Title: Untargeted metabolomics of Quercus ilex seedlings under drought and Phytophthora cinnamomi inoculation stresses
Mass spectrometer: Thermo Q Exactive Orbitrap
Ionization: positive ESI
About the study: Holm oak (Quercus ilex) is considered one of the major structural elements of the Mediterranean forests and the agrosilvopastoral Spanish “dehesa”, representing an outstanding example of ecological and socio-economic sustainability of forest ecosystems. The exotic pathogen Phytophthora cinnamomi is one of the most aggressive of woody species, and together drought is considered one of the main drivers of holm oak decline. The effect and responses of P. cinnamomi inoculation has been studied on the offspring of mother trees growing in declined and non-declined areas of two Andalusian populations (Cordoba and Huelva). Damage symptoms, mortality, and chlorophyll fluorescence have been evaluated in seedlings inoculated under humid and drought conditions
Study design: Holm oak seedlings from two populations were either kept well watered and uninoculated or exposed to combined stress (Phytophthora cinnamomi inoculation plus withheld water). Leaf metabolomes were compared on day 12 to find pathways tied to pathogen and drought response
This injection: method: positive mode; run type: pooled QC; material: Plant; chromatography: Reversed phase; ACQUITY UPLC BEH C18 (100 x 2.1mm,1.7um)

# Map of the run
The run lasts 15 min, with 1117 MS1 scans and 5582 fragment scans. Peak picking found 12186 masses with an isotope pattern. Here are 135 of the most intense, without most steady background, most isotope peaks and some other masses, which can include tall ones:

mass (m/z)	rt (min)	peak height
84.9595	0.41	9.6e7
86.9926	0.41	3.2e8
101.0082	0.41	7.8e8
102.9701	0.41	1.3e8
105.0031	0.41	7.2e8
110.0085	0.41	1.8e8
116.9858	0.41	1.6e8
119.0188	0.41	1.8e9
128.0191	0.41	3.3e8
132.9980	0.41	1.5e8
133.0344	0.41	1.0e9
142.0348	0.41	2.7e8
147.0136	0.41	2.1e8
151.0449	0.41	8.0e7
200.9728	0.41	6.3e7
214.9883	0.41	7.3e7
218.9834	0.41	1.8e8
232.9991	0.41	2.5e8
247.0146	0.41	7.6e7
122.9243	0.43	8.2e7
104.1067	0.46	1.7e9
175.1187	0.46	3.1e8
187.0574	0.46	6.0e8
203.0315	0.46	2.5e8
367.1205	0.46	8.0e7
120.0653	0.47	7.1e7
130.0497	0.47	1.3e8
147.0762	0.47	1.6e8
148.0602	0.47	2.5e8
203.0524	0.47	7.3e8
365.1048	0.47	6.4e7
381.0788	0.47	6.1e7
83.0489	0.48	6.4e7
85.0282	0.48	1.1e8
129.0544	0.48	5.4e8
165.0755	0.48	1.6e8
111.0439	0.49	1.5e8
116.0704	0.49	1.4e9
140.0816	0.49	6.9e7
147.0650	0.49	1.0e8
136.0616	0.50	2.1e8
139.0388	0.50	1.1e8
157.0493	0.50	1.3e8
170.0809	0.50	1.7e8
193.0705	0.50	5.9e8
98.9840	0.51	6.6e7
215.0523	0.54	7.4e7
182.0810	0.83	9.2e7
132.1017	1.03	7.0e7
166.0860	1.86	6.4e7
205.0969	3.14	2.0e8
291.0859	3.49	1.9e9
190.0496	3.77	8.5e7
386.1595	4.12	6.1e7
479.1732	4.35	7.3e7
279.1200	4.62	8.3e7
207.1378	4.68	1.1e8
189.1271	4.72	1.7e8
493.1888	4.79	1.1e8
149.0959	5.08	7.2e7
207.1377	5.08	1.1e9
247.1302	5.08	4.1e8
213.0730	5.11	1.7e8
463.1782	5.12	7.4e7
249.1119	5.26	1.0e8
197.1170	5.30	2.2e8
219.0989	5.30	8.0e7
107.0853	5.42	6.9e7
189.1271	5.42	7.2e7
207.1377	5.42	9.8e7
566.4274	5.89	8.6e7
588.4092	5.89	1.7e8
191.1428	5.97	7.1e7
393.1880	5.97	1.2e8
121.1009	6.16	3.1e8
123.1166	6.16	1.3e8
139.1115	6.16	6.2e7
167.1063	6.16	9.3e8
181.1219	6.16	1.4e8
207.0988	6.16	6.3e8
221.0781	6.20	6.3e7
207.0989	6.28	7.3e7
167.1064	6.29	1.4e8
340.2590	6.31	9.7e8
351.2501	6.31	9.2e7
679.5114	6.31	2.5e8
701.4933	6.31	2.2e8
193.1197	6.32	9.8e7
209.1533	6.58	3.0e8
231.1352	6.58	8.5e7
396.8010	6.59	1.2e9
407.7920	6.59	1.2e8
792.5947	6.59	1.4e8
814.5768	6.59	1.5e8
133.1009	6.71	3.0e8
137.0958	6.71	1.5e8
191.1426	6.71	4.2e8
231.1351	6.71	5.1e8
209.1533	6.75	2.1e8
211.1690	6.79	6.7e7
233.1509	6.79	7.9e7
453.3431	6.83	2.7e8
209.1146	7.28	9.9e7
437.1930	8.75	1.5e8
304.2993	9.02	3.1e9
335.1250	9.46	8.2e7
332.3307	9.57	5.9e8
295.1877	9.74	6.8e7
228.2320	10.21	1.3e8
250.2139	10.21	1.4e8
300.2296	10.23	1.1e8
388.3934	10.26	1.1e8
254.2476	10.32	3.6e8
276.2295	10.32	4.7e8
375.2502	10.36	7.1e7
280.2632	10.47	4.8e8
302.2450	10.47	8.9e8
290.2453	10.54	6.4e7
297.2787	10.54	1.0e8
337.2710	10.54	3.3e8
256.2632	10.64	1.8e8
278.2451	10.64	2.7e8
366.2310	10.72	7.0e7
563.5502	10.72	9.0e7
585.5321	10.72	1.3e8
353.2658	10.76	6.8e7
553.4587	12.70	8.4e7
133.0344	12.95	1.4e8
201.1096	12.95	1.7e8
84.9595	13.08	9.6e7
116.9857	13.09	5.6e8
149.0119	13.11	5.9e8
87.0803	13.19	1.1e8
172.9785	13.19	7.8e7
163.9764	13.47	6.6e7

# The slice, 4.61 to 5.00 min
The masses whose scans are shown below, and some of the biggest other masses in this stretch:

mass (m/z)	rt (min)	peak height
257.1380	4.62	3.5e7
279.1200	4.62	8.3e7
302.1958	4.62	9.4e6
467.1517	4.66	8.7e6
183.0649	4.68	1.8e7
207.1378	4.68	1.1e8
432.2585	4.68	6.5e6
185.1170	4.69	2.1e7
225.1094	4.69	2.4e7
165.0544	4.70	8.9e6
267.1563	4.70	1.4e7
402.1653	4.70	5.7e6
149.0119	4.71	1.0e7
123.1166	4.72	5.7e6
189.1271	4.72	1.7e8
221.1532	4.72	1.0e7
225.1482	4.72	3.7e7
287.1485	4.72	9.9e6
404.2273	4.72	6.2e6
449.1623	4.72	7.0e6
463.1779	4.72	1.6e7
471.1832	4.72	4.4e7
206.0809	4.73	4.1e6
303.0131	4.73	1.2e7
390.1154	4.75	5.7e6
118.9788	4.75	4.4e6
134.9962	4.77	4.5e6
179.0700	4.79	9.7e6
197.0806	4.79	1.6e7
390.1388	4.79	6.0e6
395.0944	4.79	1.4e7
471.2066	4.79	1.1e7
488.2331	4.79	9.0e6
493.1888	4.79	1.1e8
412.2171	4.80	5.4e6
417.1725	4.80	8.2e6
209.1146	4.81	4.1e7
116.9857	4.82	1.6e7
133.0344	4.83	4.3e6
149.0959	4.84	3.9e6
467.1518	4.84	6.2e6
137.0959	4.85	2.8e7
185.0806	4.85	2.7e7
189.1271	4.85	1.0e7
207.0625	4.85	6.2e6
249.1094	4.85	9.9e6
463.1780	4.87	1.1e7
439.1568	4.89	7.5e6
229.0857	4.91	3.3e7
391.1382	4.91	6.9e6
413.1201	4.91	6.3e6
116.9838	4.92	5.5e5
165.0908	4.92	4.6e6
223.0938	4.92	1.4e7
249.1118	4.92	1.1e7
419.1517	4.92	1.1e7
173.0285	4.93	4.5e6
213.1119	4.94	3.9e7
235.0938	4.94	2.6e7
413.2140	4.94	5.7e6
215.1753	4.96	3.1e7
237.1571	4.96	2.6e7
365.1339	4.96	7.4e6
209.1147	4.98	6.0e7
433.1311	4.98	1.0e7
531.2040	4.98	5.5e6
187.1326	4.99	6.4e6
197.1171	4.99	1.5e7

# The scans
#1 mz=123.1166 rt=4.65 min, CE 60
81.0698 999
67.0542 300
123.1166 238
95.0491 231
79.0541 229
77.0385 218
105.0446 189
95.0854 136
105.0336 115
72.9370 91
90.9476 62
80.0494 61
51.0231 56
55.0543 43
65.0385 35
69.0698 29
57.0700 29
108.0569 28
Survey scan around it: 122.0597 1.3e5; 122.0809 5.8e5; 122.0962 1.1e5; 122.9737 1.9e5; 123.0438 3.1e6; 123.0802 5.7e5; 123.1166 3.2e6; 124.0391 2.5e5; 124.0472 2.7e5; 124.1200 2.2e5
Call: Assigned product ions: 95.0854 C7H11+, 81.0698 C6H9+, 79.0541 C6H7+, 67.0542 C5H7+. Composition C9H15+; not identified further. (p = 1.00)

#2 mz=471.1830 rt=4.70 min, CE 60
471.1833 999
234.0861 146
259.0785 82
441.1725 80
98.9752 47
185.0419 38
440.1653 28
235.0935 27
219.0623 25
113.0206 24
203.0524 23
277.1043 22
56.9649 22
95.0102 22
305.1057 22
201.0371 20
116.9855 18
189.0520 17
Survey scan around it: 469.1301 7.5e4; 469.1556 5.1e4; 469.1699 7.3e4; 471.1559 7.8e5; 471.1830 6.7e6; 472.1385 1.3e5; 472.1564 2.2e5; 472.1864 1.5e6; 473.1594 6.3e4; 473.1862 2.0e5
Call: Peaks explained: 441.1725 C19H30NaO10+, 259.0785 C9H16NaO7+, 185.0419 C6H10NaO5+. C20H32NaO11+; most likely C20H32O11 as [M+Na]+. No structure assigned. (p = 0.97). Likely class: Benzene and substituted derivatives.
Possible structures for C20H32O11 [M+Na]+ (probability): COc1cc(CCCO)cc(OC)c1OC(CO)COC1OC(CO)C(O)C(O)C1O (in silico), p=19% | COc1cc(OC(CO)COC2OC(CO)C(O)C(O)C2O)c(OC)cc1CCCO, p=13% | something else, p=68%

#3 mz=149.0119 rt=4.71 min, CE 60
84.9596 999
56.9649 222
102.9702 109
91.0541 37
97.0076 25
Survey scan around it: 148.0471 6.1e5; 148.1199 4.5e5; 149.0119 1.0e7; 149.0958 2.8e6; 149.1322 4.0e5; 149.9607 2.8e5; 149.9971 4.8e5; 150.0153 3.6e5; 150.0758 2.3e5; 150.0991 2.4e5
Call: Likely calcium adduct ion: CaC3H9O4+. (p = 0.96)

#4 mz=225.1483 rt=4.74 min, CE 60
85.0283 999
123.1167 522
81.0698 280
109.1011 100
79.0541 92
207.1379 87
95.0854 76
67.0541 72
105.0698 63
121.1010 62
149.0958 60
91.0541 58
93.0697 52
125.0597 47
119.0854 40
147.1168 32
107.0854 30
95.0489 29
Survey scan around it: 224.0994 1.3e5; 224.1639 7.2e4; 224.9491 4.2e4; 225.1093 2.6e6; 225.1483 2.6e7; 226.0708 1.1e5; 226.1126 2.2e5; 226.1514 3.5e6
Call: Assigned ions: 207.1379 C13H19O2+, 123.1167 C9H15+, 109.1011 C8H13+, 85.0283 C4H5O2+, 81.0698 C6H9+, 79.0541 C6H7+. Composition C13H21O3+; not identified further. (p = 1.00)

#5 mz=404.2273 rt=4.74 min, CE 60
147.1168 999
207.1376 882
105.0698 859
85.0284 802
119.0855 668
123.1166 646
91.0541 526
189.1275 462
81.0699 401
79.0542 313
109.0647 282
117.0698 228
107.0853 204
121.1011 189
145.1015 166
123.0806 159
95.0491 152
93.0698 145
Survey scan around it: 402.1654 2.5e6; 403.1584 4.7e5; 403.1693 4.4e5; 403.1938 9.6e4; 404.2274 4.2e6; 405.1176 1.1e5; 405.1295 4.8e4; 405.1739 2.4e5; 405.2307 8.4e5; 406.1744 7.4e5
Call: Fragments: 207.1376 C13H19O2+, 147.1168 C11H15+, 123.1166 C9H15+, 119.0855 C9H11+, 105.0698 C8H9+, 85.0284 C4H5O2+. C19H34NO8+; most likely C19H30O8 as [M+NH4]+. No structure assigned. (p = 0.99)

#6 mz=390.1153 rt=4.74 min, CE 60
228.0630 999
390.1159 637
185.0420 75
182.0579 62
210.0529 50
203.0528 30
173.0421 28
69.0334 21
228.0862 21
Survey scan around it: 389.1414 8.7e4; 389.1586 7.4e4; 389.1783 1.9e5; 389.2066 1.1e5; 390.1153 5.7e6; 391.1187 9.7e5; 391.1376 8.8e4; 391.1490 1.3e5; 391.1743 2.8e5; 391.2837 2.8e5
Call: Fragment formulas: 228.0630 C11H11NNaO3+, 185.0420 C6H10NaO5+, 182.0579 C10H9NNaO+. C17H21NNaO8+; most likely C17H21NO8 as [M+Na]+. No structure assigned. (p = 0.98). Likely class: Indoles and derivatives.
Possible structures for C17H21NO8 [M+Na]+ (probability): O=C(O)C(Cc1c[nH]c2ccccc12)OC1OC(CO)C(O)C(O)C1O (in silico), p=17% | something else, p=83%

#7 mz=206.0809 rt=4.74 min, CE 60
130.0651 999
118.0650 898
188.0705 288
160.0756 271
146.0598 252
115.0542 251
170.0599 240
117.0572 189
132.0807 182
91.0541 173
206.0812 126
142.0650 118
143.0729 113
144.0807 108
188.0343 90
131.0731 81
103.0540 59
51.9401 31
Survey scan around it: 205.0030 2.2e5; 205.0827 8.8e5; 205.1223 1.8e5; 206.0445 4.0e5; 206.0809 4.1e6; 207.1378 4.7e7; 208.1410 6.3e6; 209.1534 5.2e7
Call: Peaks explained: 130.0651 C9H8N+, 118.0650 C8H8N+. C11H11NO3, seen as [M+H]+. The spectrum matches Indolelactic acid, C(O)(Cc1c[nH]c2ccccc12)C(=O)O (MSI level 2). Compound class: Organoheterocyclic compounds / Indoles and derivatives.

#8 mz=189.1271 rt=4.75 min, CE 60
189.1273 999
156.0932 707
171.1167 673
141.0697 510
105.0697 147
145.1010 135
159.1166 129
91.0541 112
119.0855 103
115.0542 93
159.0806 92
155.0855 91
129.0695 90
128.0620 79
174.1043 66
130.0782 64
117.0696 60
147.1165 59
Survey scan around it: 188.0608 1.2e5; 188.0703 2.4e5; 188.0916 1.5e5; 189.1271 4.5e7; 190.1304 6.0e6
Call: Fragment formulas: 171.1167 C13H15+, 141.0697 C11H9+. Composition C13H17O+; not identified further. (p = 1.00)

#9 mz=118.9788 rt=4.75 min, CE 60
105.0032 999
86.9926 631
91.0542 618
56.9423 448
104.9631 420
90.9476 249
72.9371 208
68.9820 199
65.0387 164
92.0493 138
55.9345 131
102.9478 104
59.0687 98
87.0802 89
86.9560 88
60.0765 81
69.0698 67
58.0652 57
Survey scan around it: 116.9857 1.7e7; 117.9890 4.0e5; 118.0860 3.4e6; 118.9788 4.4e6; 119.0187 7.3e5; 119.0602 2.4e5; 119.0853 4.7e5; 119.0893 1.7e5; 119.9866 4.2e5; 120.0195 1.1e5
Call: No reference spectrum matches. Formula: undetermined. Precursor loses C2H4 to 90.9476, C2H6O to 72.9371.

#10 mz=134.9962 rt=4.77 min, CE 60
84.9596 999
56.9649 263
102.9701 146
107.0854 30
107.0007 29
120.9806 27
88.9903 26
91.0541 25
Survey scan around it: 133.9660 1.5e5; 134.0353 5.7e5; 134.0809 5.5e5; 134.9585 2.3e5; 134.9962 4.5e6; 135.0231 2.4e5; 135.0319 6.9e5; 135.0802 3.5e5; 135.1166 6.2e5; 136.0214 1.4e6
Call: Likely calcium adduct ion: CaC2H7O4+. (p = 0.78)

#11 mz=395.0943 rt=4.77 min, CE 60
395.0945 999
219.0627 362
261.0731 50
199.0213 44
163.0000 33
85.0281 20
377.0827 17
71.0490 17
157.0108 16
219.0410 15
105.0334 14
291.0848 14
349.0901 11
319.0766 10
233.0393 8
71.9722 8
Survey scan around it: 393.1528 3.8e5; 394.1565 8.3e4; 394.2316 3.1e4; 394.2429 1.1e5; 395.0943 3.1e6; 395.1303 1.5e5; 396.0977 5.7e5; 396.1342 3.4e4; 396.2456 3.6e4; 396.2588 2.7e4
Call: Fragment formulas: 261.0731 C12H14NaO5+, 219.0627 C10H12NaO4+, 199.0213 C6H8NaO6+, 163.0000 C6H4NaO4+, 85.0281 C4H5O2+, 71.0490 C4H7O+. C16H20NaO10+; most likely C16H20O10 as [M+Na]+. No structure assigned. (p = 0.99). Likely class: Organooxygen compounds.
Possible structures for C16H20O10 [M+Na]+ (probability): O=C(OCC(O)COC1OC(C(=O)O)C(O)C(O)C1O)c1ccccc1, p=33% | something else, p=67%

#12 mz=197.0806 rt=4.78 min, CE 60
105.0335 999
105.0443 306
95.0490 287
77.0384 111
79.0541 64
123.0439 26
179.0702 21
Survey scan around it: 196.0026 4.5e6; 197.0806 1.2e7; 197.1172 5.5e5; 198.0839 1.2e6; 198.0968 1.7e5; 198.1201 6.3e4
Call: Fragment formulas: 105.0335 C7H5O+, 95.0490 C6H7O+, 77.0384 C6H5+. Tentatively 2,3-dihydroxypropyl benzoate, O=C(OCC(O)CO)c1ccccc1 (C10H12O4, [M+H]+). (p = 0.54). Likely class: Benzene and substituted derivatives.
Possible structures for C10H12O4 [M+H]+ (probability): 2,3-dihydroxypropyl benzoate, O=C(OCC(O)CO)c1ccccc1, p=54% | something else, p=46%

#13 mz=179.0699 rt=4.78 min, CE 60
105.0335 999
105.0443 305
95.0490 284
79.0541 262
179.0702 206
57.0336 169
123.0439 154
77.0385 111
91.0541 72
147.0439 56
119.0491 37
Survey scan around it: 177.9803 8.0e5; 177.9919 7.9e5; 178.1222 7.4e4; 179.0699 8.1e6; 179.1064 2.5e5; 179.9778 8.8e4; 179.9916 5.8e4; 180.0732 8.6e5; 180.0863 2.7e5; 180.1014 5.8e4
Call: Elutes with scan 12, and the two masses fit one molecule, C10H12O4, as [M+H]+ there and [M+H-H2O]+ here. That would make the ion C10H11O3+.
Possible structures (probability): oxiran-2-ylmethyl benzoate, O=C(OCC1CO1)c1ccccc1 as [M+H]+, p=8% | 2,3-dihydroxypropyl benzoate, O=C(OCC(O)CO)c1ccccc1 as [M+H-H2O]+, p=5% | O=C(OCC=CO)c1ccccc1 as [M+H]+ (in silico), p=3% | something else, p=84%

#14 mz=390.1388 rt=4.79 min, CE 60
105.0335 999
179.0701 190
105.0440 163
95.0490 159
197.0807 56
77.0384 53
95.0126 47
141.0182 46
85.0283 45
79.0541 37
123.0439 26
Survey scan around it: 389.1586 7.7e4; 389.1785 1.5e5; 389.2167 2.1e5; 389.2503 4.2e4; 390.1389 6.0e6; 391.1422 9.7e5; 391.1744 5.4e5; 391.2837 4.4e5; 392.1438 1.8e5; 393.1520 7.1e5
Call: Elutes with scan 11, and together they fit one molecule, C16H20O10, as [M+Na]+ there and [M+NH4]+ here. So this ion is probably C16H24NO10+.

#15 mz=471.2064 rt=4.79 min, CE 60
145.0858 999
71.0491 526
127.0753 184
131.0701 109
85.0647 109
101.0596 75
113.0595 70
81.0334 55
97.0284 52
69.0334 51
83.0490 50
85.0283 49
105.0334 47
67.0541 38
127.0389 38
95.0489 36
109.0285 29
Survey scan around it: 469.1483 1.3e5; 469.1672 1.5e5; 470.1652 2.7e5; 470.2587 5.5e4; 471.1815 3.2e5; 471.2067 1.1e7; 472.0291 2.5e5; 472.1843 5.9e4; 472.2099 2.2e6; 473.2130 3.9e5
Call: Fragment formulas: 145.0858 C7H13O3+, 131.0701 C6H11O3+, 127.0753 C7H11O2+, 71.0491 C4H7O+. C19H35O13+; most likely C19H34O13 as [M+H]+. No structure assigned. (p = 0.89)

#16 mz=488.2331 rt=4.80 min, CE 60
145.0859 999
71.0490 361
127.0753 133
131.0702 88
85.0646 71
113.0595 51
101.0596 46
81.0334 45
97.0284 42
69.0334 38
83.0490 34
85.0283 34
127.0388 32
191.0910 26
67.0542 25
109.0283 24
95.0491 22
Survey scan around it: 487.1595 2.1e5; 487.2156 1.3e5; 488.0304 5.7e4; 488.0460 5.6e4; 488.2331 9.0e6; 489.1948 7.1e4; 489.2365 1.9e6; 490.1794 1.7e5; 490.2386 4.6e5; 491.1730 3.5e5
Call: Appears at about the same time as scan 15, and together they fit one molecule, C19H34O13, as [M+H]+ there and [M+NH4]+ here. So this ion is probably C19H38NO13+.

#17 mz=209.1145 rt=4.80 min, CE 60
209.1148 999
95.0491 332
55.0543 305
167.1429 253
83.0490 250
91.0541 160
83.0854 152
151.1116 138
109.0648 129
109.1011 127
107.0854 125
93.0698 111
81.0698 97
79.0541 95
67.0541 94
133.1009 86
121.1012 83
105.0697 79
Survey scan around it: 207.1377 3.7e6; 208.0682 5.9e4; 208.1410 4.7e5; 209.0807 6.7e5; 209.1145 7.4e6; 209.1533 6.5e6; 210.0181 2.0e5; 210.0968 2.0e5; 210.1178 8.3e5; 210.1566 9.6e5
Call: Assigned ions: 95.0491 C6H7O+, 55.0543 C4H7+. C10H18NaO3+; most likely C10H18O3 as [M+Na]+. No structure assigned. (p = 0.72)

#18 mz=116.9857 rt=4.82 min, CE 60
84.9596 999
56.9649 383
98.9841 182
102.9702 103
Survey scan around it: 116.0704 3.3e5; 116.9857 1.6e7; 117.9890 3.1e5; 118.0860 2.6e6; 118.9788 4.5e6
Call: Reads as inorganic or metal-containing ion. (p = 0.80)

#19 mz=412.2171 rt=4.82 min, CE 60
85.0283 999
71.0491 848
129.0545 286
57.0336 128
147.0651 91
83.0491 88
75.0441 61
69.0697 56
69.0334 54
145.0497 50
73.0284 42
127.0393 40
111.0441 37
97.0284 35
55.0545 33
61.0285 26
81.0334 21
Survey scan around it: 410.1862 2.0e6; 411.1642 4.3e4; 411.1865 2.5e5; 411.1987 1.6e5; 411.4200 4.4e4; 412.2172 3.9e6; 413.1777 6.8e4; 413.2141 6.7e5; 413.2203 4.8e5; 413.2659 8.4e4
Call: Assigned ions: 129.0545 C6H9O3+, 85.0283 C4H5O2+, 71.0491 C4H7O+. C17H34NO10+; most likely C17H30O10 as [M+NH4]+. No structure assigned. (p = 0.98).
Possible structures for C17H30O10 [M+NH4]+ (probability): C=C(C)CCOC1OC(COC2OC(C)C(O)C(O)C2O)C(O)C(O)C1O (in silico), p=11% | C=CC(C)(C)OC1OC(COC2OC(C)C(O)C(O)C2O)C(O)C(O)C1O, p=6% | C=C(C)CCOC1OC(CO)C(O)C(O)C1OC1OC(C)C(O)C(O)C1O (in silico), p=4% | something else, p=79%

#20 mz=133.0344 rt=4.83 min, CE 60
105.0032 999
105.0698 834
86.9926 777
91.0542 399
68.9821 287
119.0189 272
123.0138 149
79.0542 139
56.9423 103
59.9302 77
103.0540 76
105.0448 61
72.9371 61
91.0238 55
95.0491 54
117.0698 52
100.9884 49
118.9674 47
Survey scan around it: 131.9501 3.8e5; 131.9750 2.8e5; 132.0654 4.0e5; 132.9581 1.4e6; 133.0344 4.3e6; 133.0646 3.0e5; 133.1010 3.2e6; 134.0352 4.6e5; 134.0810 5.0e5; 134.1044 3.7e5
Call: Likely magnesium adduct ion: MgC3H9O4+. (p = 0.97) The spectrum may be mixed.

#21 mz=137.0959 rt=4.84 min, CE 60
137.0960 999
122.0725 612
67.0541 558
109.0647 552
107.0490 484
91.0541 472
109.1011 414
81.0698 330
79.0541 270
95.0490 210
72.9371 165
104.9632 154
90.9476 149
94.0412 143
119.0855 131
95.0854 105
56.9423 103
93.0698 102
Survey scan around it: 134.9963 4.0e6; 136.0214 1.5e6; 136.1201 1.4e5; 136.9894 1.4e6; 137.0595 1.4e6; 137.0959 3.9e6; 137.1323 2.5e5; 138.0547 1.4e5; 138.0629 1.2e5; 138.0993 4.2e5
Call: Fragment formulas: 109.0647 C7H9O+, 107.0490 C7H7O+, 91.0541 C7H7+, 67.0541 C5H7+. Composition C9H13O+; not identified further. (p = 1.00)

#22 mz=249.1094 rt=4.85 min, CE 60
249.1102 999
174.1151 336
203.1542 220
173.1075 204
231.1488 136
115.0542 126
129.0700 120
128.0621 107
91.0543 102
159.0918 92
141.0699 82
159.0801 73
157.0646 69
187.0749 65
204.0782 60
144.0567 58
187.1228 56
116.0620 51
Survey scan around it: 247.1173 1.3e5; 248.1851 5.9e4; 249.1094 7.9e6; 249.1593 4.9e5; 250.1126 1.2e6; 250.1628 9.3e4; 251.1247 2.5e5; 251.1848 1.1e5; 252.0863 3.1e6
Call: Composition C12H18NaO4+; not identified further. Another ion of the same compound would help confirm this.

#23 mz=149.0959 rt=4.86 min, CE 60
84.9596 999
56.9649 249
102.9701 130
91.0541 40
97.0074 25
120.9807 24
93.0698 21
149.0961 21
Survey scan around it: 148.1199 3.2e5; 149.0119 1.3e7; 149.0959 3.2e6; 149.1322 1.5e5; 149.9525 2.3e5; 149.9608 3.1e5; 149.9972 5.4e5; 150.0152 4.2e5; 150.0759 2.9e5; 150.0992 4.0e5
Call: Best ion formula, uncertain: C10H13O+. Some main peaks are unassigned, so the spectrum may be mixed. The spectrum may be mixed.

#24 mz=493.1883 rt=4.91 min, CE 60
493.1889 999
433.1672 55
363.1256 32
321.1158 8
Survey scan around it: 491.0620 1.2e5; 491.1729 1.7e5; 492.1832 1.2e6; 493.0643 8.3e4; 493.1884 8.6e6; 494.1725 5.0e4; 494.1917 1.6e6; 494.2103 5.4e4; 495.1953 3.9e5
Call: Appears at about the same time as scan 15, and the two masses fit one molecule, C19H34O13, as [M+H]+ there and [M+Na]+ here. That would make the ion C19H34NaO13+.

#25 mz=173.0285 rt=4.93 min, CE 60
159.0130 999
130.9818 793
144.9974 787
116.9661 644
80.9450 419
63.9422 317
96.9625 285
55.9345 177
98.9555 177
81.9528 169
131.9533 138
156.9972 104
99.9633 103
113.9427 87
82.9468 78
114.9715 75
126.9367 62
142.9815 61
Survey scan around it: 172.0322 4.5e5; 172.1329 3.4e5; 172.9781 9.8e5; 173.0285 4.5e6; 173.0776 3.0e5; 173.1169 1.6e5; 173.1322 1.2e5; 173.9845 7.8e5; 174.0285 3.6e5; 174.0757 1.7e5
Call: Reads as inorganic or metal-containing ion. (p = 0.80)

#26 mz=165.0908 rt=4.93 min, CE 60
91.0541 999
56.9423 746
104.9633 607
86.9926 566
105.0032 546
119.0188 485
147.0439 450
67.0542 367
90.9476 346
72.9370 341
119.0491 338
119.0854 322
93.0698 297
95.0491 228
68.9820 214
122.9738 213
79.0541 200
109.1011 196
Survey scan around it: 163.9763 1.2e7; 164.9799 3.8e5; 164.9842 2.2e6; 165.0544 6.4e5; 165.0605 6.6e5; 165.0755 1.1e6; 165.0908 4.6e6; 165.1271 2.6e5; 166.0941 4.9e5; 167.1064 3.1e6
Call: Fragments: 119.0854 C9H11+, 119.0491 C8H7O+, 91.0541 C7H7+, 67.0542 C5H7+. Best ion formula, uncertain: C10H13O2+. May be an in-source fragment. Some main peaks are unassigned, so the spectrum may be mixed. The spectrum may be mixed.

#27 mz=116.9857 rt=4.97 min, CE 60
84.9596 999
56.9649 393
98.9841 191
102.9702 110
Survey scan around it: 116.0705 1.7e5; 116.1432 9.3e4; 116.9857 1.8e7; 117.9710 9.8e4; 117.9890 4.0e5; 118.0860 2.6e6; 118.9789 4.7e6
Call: Reads as inorganic or metal-containing ion. (p = 0.80)

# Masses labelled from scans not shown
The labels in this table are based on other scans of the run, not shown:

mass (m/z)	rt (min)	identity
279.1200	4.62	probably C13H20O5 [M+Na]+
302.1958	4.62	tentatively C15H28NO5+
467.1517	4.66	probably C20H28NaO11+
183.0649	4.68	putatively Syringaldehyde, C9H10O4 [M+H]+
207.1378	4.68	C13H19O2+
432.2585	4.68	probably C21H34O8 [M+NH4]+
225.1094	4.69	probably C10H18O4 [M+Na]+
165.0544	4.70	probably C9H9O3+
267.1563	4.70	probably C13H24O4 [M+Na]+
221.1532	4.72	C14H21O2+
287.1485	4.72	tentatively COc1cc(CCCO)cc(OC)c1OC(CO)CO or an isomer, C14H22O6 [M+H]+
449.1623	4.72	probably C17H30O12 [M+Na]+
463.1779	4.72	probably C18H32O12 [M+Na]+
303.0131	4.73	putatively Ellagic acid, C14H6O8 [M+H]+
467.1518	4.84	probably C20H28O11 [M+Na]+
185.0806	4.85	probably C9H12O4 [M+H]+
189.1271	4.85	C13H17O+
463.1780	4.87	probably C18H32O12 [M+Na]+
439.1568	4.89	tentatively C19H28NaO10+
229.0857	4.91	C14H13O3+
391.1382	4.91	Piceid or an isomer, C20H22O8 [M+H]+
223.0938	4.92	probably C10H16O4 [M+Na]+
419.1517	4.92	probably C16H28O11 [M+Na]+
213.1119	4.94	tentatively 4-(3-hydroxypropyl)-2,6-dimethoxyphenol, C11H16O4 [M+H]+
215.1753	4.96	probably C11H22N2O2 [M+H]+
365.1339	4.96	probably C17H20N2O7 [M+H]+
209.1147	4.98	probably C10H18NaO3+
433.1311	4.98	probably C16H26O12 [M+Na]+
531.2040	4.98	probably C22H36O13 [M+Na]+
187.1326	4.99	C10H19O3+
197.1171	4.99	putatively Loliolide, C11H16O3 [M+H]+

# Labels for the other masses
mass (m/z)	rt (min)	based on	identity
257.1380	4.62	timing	probably [M+H]+ of the molecule that gives 279.1200 (C13H20O5)
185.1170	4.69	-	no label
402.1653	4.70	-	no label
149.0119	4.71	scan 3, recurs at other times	probably a calcium adduct ion (perhaps background, or a peak's tail)
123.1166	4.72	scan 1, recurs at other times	C9H15+ (perhaps background, or a peak's tail)
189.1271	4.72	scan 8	C13H17O+
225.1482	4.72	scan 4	C13H21O3+
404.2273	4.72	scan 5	probably C19H30O8 [M+NH4]+
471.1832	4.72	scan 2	probably C20H32O11 [M+Na]+
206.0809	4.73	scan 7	putatively Indolelactic acid, C11H11NO3 [M+H]+
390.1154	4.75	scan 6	probably C17H21NO8 [M+Na]+
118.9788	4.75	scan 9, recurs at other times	no label (perhaps background, or a peak's tail)
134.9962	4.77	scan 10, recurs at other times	probably a calcium adduct ion (perhaps background, or a peak's tail)
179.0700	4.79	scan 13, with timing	probably [M+H-H2O]+ of the molecule that gives 197.0806 (tentatively 2,3-dihydroxypropyl benzoate)
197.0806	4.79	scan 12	tentatively 2,3-dihydroxypropyl benzoate, C10H12O4 [M+H]+
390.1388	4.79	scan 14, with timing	probably [M+NH4]+ of the molecule that gives 395.0944 (C16H20O10)
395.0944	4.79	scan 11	probably C16H20O10 [M+Na]+
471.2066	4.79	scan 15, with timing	probably [M+H]+ of the molecule that gives 493.1888 (C19H34O13)
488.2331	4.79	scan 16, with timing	probably [M+NH4]+ of the molecule that gives 493.1888 (C19H34O13)
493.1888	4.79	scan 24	probably C19H34O13 [M+Na]+
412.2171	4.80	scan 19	probably C17H30O10 [M+NH4]+
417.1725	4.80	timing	probably [M+Na]+ of the molecule that gives 412.2171 (C17H30O10)
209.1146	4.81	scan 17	probably C10H18O3 [M+Na]+
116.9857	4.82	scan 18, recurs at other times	probably an inorganic or metal-containing ion (perhaps background, or a peak's tail)
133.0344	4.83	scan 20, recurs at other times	probably a magnesium adduct ion (perhaps background, or a peak's tail)
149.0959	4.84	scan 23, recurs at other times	tentatively C10H13O+ (the spectrum may be mixed) (perhaps background, or a peak's tail)
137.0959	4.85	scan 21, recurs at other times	C9H13O+ (perhaps background, or a peak's tail)
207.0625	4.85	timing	probably [M+Na]+ of the molecule that gives 185.0806 (C9H12O4)
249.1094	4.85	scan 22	probably C12H18NaO4+
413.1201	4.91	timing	probably [M+Na]+ of the molecule that gives 391.1382 (Piceid or an isomer)
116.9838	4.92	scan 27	probably an inorganic or metal-containing ion
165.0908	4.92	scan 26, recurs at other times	tentatively C10H13O2+ (the spectrum may be mixed) (perhaps background, or a peak's tail)
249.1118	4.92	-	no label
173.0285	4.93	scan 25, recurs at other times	probably an inorganic or metal-containing ion (perhaps background, or a peak's tail)
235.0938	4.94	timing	probably [M+Na]+ of the molecule that gives 213.1119 (tentatively 4-(3-hydroxypropyl)-2,6-dimethoxyphenol)
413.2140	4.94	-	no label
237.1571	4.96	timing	probably [M+Na]+ of the molecule that gives 215.1753 (C11H22N2O2)

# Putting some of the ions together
- At 4.62 min, 2 masses probably come from one molecule, C13H20O5: 279.1200 [M+Na]+ and 257.1380 [M+H]+.
- At 4.79 min, 2 masses probably come from one molecule, tentatively 2,3-dihydroxypropyl benzoate (C10H12O4): 197.0806 [M+H]+ and 179.0700 [M+H-H2O]+.
- At 4.79 min, 3 masses probably come from one molecule, C19H34O13: 493.1888 [M+Na]+, 471.2066 [M+H]+ and 488.2331 [M+NH4]+.
- At 4.79 min, 2 masses probably come from one molecule, C16H20O10: 395.0944 [M+Na]+ and 390.1388 [M+NH4]+.
- At 4.80 min, 2 masses probably come from one molecule, C17H30O10: 412.2171 [M+NH4]+ and 417.1725 [M+Na]+.
- At 4.85 min, 2 masses probably come from one molecule, C9H12O4: 185.0806 [M+H]+ and 207.0625 [M+Na]+.
- At 4.91 min, 2 masses probably come from one molecule, Piceid or an isomer (C20H22O8): 391.1382 [M+H]+ and 413.1201 [M+Na]+.
- At 4.94 min, 2 masses probably come from one molecule, tentatively 4-(3-hydroxypropyl)-2,6-dimethoxyphenol (C11H16O4): 213.1119 [M+H]+ and 235.0938 [M+Na]+.
- At 4.96 min, 2 masses probably come from one molecule, C11H22N2O2: 215.1753 [M+H]+ and 237.1571 [M+Na]+.